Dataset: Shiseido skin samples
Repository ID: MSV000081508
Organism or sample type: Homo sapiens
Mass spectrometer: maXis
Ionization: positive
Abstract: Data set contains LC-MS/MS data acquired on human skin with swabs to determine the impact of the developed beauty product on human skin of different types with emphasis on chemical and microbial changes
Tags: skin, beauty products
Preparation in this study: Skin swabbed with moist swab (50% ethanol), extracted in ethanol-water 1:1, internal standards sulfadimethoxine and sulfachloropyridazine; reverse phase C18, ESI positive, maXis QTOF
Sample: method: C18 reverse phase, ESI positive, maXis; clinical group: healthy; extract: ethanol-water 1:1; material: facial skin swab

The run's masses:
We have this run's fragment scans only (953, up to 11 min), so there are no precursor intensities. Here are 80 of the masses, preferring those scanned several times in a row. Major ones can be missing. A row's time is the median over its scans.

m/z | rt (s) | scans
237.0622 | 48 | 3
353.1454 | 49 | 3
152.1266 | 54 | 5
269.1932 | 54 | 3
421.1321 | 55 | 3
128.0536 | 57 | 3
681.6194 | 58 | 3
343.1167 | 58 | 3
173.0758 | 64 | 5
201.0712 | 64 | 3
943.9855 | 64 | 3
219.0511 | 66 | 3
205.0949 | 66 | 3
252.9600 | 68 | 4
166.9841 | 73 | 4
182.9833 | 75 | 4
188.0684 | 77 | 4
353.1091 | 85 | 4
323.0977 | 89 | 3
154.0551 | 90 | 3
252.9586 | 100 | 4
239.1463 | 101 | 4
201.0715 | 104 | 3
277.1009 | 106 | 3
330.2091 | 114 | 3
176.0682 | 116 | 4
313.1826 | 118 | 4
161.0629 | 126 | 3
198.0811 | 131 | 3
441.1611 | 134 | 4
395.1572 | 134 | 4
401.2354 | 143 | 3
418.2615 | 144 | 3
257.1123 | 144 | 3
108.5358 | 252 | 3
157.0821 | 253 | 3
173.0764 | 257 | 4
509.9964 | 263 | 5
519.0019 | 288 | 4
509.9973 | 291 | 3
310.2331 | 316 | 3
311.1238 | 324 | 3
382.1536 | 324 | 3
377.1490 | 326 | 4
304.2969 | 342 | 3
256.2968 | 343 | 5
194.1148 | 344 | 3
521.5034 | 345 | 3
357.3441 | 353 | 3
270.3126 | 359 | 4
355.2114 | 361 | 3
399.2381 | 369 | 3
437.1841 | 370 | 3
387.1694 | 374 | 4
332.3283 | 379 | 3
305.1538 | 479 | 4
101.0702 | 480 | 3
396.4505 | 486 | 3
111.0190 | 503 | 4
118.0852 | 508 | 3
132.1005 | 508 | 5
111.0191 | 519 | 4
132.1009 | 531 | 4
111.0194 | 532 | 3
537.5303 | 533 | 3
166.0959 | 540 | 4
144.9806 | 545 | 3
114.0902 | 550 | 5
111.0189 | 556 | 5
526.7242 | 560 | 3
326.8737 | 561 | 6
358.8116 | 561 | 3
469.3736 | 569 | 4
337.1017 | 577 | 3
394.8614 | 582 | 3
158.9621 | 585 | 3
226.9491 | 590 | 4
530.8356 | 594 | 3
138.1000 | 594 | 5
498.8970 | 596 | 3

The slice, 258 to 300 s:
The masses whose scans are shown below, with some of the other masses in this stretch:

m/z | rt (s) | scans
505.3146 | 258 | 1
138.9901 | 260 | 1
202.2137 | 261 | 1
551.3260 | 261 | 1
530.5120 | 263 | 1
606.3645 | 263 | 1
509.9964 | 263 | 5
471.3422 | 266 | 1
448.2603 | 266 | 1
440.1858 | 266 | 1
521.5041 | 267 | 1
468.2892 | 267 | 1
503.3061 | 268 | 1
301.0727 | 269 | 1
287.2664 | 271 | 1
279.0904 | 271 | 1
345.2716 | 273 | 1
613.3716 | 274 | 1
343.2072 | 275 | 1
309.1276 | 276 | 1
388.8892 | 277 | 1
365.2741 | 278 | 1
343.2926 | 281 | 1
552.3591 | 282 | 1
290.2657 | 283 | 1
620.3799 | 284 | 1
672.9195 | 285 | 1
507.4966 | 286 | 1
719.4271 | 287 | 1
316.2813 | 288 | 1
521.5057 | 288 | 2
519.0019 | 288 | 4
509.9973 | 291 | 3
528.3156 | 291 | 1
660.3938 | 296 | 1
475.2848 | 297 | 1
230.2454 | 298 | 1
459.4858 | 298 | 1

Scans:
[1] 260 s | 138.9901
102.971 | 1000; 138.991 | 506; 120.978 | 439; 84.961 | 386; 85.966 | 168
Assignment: Likely calcium adduct ion: CaCH7O5+. Estimated probability 0.79.

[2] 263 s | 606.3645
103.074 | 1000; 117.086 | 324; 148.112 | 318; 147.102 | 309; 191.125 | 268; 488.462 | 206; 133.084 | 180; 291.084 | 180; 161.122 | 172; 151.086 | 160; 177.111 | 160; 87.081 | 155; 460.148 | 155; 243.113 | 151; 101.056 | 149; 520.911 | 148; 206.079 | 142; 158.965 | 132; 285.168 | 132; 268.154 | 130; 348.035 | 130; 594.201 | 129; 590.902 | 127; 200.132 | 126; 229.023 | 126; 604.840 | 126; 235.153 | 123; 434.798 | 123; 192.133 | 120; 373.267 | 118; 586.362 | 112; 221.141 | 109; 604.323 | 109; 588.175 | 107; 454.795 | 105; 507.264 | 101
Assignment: Tentative composition C26H56NO14+. This spectrum alone may not be enough to confirm it. Estimated probability 0.59.
Peak formulas, by exact mass:
87.081: C5H11O+
103.074: C5H11O2+
147.102: C7H15O3+
177.111: C8H17O4+
235.153: C11H23O5+
268.154: C14H22NO4+
285.168: C15H25O5+
291.084: C15H15O6+
507.264: C20H43O14+ (C6H13N lost)

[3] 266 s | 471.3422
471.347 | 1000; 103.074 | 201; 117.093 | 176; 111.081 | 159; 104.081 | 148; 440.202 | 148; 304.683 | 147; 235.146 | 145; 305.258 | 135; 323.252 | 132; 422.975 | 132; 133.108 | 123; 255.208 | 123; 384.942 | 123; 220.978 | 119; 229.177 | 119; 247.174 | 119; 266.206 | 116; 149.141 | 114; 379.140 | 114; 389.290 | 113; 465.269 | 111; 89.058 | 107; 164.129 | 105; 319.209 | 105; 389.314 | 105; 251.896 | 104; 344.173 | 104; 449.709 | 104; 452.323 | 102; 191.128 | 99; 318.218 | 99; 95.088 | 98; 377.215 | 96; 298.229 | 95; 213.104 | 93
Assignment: Tentative composition C30H47O4+. A better scan would help confirm this.

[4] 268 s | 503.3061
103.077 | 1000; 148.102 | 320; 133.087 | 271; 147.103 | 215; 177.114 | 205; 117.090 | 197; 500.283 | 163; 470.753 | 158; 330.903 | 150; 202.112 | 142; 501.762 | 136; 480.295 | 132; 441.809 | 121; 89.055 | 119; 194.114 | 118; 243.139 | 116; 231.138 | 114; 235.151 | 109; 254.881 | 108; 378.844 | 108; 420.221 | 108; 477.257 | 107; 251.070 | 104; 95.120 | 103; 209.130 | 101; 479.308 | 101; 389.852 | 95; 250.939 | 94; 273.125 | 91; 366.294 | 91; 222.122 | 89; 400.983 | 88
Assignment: Likely undecaethylene glycol, OCCOCCOCCOCCOCCOCCOCCOCCOCCOCCOCCO (C22H46O12, [M+H]+). Estimated probability 0.82.
Peak formulas, by exact mass:
103.077: C5H11O2+
117.090: C6H13O2+
133.087: C6H13O3+
147.103: C7H15O3+
177.114: C8H17O4+
231.138: C15H19O2+
235.151: C18H19+
243.139: C16H19O2+
Possible structures for C22H46O12 [M+H]+ (probability):
undecaethylene glycol, OCCOCCOCCOCCOCCOCCOCCOCCOCCOCCOCCO (0.82)
not listed (0.18)

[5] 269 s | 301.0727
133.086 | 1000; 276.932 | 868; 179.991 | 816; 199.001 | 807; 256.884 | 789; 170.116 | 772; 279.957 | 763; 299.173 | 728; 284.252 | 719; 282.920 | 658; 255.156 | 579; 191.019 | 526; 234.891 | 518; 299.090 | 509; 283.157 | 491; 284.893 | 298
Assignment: Tentative composition C18H15NaOP+. Another ion of the same compound would help confirm this.

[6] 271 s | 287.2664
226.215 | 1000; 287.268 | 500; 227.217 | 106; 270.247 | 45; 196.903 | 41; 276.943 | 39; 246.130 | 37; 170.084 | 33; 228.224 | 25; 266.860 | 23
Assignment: Ion C16H35N2O2+, likely [M+H]+ of C16H34N2O2; structure open. A better scan would help confirm this. Estimated probability 0.82.
Peak formulas, by exact mass:
226.215: C14H28NO+ (C2H7NO lost)
287.268: C16H35N2O2+ precursor
Possible structures for C16H34N2O2 [M+H]+ (probability):
N-[2-(2-hydroxyethylamino)ethyl]dodecanamide, CCCCCCCCCCCC(=O)NCCNCCO (0.32)
not listed (0.68)

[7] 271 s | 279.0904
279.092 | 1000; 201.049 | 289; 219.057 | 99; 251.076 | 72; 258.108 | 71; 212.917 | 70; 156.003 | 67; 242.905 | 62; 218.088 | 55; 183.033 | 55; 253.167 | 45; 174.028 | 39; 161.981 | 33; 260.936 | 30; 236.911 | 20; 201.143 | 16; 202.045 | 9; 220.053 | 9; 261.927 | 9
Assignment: Tentative composition C18H16OP+. A better scan would help confirm this.

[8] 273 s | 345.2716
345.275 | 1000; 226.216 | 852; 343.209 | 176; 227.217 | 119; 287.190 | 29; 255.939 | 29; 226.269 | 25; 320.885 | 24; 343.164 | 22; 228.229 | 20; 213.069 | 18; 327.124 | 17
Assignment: [M+H]+ of C18H36N2O4; a weak lead is CCCCCCCCCCCC(=O)NCCN(CCO)CC(=O)O or something close to it. A better scan would help confirm this. Estimated probability 0.56.
Peak formulas, by exact mass:
226.216: C14H28NO+
345.275: C18H37N2O4+ precursor

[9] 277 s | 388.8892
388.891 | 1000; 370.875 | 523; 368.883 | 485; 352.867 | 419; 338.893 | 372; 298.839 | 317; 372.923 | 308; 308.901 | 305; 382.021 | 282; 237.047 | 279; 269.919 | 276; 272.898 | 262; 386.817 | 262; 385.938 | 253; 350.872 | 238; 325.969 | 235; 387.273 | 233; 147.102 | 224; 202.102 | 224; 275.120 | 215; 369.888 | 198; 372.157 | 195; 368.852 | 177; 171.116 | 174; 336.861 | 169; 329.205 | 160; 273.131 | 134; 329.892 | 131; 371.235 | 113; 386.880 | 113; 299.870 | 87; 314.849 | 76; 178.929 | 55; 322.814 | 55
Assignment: Neutral losses: HF to 368.883, 2 H2O to 352.867.

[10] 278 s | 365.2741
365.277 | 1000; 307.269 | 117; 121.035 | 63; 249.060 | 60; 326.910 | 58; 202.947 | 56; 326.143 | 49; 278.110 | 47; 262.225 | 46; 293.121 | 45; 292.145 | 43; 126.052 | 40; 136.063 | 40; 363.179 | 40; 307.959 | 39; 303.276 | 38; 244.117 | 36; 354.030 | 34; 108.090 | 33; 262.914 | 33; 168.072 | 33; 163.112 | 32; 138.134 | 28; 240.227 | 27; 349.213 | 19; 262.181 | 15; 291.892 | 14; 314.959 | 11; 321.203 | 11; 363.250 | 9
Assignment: Tentative composition C19H38N2NaO3+. A better scan would help confirm this.

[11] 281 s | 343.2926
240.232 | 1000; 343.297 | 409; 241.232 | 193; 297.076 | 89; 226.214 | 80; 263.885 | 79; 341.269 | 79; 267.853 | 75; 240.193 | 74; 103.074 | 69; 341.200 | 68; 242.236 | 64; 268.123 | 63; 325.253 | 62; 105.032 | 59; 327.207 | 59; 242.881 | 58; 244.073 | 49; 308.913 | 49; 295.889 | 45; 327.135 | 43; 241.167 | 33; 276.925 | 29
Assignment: The ion is C19H39N2O3+. Estimated probability 0.93.
Peak formulas, by exact mass:
103.074: C5H11O2+
105.032: C7H5O+
240.232: C15H30NO+
343.297: C19H39N2O3+ precursor

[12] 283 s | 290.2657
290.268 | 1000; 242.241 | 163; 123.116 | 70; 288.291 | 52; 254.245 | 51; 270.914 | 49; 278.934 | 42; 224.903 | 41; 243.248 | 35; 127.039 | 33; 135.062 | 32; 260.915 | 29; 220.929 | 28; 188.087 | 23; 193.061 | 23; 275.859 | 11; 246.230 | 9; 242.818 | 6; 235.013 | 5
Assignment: The ion is C16H36NO3+. A better scan would help confirm this.

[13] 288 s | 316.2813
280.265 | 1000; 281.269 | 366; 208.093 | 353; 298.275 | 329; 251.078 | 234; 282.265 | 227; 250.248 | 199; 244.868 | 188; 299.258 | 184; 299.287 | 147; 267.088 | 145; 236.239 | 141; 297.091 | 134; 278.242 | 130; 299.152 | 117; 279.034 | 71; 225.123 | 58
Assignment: Tentative composition C18H38NO3+. A better scan would help confirm this. Estimated probability 0.83.
Peak formulas, by exact mass:
236.239: C16H30N+
280.265: C18H34NO+ (2 H2O lost)
298.275: C18H36NO2+ (H2O lost)
299.258: C18H35O3+ (NH3 lost)
Possible structures (probability):
FA 18:1+1O, CCCCCCCCC1OC1CCCCCCCC(=O)O as [M+NH4]+ (0.08)
Prosopine, CC(O)CCCCCCCCCCC1CCC(O)C(CO)N1 as [M+H]+ (0.04)
not listed (0.88)

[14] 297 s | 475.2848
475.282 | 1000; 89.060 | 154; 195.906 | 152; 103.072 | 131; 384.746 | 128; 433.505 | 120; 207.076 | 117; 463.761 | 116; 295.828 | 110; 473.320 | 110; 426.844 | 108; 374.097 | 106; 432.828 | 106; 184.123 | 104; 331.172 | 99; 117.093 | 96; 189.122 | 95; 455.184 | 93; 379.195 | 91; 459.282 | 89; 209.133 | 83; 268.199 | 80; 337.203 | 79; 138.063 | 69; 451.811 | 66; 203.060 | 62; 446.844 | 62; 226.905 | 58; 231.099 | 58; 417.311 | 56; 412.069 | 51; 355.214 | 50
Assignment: Tentative composition C22H44NaO9+. Another ion of the same compound would help confirm this.

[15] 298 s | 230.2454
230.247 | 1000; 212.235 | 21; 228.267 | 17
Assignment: Ion C14H32NO+, likely [M+H]+ of C14H31NO; structure open. Estimated probability 0.75.
Peak formulas, by exact mass:
212.235: C14H30N+ (H2O lost)
230.247: C14H32NO+ precursor
Possible structures for C14H31NO [M+H]+ (probability):
14-aminotetradecan-1-ol, NCCCCCCCCCCCCCCO (0.06)
12-(dimethylamino)dodecan-6-ol, CCCCCC(O)CCCCCCN(C)C (0.04)
not listed (0.90)

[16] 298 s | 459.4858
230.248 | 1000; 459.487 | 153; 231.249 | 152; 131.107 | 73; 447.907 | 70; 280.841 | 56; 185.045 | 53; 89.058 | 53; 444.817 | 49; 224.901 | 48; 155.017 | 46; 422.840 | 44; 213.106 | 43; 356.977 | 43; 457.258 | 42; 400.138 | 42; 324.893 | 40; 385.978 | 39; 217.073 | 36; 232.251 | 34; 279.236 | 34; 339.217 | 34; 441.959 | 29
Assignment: Elutes with scan 15, and together they fit one molecule, C14H31NO, as [M+H]+ there and [2M+H]+ here. That would make the ion C28H63N2O2+.
Peak formulas, by exact mass:
131.107: C7H15O2+
230.248: C14H32NO+
459.487: C28H63N2O2+ precursor

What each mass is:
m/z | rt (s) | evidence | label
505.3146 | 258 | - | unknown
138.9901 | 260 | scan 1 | probably a calcium adduct ion
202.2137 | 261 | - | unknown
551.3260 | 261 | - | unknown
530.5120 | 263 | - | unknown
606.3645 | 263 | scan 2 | tentatively C26H56NO14+
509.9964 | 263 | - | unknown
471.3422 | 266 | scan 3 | tentatively C30H47O4+
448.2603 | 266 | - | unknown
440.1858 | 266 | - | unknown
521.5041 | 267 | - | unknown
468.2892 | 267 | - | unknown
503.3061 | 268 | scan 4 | likely undecaethylene glycol, C22H46O12 [M+H]+, usually a lab contaminant
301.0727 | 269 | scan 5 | tentatively C18H15NaOP+
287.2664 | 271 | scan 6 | probably C16H34N2O2 [M+H]+
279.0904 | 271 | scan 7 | tentatively C18H16OP+
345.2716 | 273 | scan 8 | tentatively CCCCCCCCCCCC(=O)NCCN(CCO)CC(=O)O or an isomer, C18H36N2O4 [M+H]+, usually a lab contaminant
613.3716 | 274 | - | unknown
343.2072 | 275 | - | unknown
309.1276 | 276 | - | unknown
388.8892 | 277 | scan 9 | unknown
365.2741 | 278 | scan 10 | tentatively C19H38N2NaO3+
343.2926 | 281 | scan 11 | C19H39N2O3+
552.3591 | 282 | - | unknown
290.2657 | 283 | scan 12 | probably C16H36NO3+
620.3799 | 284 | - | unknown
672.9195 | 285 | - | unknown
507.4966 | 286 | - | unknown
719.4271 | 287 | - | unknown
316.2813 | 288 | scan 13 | tentatively C18H38NO3+
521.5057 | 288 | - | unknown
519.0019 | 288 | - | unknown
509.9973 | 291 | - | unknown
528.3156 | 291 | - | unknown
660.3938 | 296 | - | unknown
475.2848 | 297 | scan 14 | tentatively C22H44NaO9+
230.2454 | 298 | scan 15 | probably C14H31NO [M+H]+
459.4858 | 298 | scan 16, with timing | probably [2M+H]+ of the molecule that gives 230.2454 (C14H31NO)

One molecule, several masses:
- At 298 s, 2 masses probably come from one molecule, C14H31NO: 230.2454 [M+H]+ and 459.4858 [2M+H]+.